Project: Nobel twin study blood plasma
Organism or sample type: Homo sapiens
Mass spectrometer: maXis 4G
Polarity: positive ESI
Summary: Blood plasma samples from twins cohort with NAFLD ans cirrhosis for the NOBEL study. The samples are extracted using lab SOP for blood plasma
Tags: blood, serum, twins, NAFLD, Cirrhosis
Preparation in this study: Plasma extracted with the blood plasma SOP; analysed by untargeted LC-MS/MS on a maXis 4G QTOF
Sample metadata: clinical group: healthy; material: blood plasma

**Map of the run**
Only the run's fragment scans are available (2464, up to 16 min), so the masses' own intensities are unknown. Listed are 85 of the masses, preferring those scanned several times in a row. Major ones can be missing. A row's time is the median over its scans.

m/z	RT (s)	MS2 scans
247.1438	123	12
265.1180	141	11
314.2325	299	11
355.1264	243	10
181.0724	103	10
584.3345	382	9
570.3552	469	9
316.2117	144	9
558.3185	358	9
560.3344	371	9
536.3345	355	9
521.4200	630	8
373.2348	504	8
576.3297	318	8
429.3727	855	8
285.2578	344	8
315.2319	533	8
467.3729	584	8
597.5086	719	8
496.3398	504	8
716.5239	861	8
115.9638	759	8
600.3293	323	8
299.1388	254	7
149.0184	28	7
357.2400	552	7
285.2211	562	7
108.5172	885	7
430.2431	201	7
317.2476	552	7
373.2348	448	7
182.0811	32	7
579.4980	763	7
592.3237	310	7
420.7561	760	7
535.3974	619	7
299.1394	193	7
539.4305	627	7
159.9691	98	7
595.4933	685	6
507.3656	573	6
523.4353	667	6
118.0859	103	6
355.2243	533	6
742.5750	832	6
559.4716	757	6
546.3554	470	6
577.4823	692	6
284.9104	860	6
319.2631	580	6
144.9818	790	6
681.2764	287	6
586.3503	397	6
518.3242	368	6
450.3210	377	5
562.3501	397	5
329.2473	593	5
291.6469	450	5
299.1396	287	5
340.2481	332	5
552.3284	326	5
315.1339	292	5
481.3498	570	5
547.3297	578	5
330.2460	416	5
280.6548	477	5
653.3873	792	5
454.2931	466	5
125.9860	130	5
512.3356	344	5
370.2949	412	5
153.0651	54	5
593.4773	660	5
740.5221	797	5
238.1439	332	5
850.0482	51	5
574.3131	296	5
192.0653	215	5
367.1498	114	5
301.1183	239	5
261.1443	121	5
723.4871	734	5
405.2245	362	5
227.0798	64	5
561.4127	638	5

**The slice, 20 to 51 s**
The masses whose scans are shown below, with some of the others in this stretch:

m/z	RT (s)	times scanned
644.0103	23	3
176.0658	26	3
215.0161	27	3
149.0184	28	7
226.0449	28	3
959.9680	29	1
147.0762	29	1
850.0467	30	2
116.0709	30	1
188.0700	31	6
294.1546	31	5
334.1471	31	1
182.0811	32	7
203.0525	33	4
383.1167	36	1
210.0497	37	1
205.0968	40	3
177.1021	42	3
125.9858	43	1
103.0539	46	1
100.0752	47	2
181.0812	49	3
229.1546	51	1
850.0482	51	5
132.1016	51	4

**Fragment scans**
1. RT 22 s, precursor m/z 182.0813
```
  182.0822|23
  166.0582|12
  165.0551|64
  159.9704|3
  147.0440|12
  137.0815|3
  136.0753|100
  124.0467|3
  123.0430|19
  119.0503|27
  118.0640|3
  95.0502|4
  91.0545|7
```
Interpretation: Composition C9H12NO3+; not identified further. Class: Carboxylic acids and derivatives. This scan alone may not settle the call.
Fragment ions: 182.0822 C9H12NO3+ (precursor); 147.0440 C9H7O2+ (H2O + NH3 lost); 136.0753 C8H10NO+ (CH2O2 lost); 123.0430 C7H7O2+ (C2H5NO lost); 91.0545 C7H7+ (C2H5NO3 lost)

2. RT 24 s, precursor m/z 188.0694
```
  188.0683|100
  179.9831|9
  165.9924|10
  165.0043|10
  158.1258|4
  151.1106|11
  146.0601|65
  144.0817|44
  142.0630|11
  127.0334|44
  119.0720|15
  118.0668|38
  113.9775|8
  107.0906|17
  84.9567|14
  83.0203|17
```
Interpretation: Tentative composition C6H11ClN5+. This scan alone may not settle the call.

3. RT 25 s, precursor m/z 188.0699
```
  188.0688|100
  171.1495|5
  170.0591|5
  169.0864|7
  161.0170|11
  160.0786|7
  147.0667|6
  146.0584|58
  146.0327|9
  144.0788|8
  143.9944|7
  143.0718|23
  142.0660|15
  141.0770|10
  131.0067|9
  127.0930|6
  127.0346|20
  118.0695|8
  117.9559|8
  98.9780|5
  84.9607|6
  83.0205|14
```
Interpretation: Composition C11H10NO2+; not identified further. This scan alone may not settle the call.

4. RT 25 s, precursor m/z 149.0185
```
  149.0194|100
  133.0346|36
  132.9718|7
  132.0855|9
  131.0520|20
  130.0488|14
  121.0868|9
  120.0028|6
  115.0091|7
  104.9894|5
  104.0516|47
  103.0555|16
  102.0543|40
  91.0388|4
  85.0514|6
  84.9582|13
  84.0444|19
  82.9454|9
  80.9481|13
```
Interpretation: Unknown.

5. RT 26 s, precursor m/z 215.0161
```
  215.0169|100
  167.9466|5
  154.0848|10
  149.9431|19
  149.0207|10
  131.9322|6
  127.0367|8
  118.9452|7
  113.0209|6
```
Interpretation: Tentative composition C6H8NaO7+. This scan alone may not settle the call.

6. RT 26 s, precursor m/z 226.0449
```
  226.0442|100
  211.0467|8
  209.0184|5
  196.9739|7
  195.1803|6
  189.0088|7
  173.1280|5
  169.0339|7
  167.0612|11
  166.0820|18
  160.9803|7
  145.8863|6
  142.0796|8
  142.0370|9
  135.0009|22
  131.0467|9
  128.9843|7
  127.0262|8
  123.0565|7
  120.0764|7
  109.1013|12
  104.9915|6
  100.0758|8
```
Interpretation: Precursor loses NH3 to 209.0184.

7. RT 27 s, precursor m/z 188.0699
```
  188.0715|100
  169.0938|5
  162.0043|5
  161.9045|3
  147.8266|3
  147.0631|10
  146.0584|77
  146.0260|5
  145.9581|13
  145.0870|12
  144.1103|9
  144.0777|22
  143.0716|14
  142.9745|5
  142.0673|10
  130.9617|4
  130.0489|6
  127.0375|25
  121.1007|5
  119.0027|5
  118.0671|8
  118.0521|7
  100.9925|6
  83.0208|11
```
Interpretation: Precursor loses C2H2O to 146.0584.

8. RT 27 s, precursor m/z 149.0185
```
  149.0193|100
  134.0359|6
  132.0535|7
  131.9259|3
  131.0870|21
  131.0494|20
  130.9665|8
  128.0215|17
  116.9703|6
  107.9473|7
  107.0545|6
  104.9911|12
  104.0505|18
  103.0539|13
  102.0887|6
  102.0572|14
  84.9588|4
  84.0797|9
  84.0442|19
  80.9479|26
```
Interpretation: No confident match or formula.

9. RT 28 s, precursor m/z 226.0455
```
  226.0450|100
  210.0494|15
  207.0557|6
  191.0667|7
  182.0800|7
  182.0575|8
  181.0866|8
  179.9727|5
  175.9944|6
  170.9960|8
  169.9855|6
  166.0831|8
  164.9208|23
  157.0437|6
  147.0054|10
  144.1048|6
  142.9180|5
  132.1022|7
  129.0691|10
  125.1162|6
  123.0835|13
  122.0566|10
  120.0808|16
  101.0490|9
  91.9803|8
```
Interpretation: Fragments with one fitting formula: 129.0691 C10H9+.

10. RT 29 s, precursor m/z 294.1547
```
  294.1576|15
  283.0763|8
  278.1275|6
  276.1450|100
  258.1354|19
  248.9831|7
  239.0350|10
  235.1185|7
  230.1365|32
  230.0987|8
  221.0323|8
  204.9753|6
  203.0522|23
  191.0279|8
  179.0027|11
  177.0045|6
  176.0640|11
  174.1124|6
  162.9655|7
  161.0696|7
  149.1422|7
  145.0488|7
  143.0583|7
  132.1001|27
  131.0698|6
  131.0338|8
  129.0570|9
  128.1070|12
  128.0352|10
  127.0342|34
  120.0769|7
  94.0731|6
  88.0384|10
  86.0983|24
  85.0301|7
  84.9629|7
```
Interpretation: Composition C12H24NO7+; not identified further.

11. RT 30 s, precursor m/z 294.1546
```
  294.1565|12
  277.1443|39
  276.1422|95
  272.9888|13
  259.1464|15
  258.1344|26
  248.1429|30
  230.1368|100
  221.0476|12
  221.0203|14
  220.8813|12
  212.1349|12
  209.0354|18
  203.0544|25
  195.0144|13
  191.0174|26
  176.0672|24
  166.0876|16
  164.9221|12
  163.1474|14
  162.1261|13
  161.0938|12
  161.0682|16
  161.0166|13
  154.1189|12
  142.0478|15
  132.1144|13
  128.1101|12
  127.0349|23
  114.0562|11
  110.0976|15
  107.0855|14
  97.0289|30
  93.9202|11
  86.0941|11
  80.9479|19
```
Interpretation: Composition C12H24NO7+; not identified further.

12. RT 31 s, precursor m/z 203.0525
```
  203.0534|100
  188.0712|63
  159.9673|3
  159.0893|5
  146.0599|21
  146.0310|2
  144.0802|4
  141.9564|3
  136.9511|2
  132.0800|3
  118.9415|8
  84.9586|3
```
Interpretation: Reads as calcium adduct ion (CaC6H15N2OS+).

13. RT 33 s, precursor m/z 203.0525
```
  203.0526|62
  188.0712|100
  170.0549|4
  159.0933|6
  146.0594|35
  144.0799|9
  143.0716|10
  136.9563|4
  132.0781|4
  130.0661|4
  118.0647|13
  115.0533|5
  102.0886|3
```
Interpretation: Reads as calcium adduct ion (CaC6H15N2OS+).

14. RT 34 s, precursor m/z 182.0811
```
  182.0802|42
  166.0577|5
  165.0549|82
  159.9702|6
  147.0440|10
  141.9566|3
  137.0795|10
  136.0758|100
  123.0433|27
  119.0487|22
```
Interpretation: Likely Tyrosine, NC(Cc1ccc(O)cc1)C(=O)O (C9H11NO3, [M+H]+). Class: Carboxylic acids and derivatives. This scan alone may not settle the call.
Fragment ions: 182.0802 C9H12NO3+ (precursor); 165.0549 C9H9O3+ (NH3 lost); 147.0440 C9H7O2+ (H2O + NH3 lost); 136.0758 C8H10NO+ tyrosine immonium; 123.0433 C7H7O2+ (C2H5NO lost); 119.0487 C8H7O+ (CH5NO2 lost)
Possible structures for C9H11NO3 [M+H]+ (probability): Tyrosine, NC(Cc1ccc(O)cc1)C(=O)O (88%); not listed (12%)

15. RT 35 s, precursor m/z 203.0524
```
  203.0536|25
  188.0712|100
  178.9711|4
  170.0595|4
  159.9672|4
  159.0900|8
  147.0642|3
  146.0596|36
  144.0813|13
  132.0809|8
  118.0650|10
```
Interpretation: Reads as calcium adduct ion (CaC6H15N2OS+).

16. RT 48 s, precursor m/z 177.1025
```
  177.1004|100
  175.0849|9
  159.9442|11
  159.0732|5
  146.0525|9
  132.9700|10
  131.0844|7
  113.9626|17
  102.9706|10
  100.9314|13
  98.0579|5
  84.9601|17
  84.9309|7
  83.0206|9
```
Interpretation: Tentative composition C10H13N2O+. This scan alone may not settle the call.

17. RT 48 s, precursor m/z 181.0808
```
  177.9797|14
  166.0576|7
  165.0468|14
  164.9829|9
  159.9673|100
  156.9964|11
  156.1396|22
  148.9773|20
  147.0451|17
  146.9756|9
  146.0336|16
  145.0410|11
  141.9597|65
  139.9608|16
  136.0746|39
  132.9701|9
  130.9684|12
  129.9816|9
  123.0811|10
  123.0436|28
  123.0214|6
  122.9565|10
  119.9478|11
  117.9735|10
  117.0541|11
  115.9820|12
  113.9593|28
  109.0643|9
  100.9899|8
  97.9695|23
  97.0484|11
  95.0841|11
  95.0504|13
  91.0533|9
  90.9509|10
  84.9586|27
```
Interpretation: Not annotated.

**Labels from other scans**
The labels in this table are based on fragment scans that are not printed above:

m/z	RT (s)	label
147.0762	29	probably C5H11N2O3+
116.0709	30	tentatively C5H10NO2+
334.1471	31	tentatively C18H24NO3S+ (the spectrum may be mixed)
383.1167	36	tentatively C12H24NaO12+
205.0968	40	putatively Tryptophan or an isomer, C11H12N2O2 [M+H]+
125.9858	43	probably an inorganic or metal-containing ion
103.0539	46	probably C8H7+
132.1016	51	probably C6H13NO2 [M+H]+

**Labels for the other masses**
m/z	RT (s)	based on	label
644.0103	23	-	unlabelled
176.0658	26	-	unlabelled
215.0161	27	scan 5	tentatively C6H8NaO7+
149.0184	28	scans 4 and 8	unlabelled
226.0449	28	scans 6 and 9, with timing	probably [M+2Na-H]+ of the molecule that gives 182.0811 (likely Tyrosine)
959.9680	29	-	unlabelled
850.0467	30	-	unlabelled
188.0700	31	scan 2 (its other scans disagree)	tentatively C6H11ClN5+
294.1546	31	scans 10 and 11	probably C12H24NO7+
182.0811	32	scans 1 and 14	likely Tyrosine, C9H11NO3 [M+H]+
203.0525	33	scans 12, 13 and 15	probably a calcium adduct ion
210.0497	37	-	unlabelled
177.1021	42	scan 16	tentatively C10H13N2O+
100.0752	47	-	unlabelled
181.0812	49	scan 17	unlabelled
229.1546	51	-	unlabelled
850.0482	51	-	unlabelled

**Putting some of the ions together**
- At 32 s, 2 masses probably come from one molecule, likely Tyrosine (C9H11NO3): 182.0811 [M+H]+ and 226.0449 [M+2Na-H]+.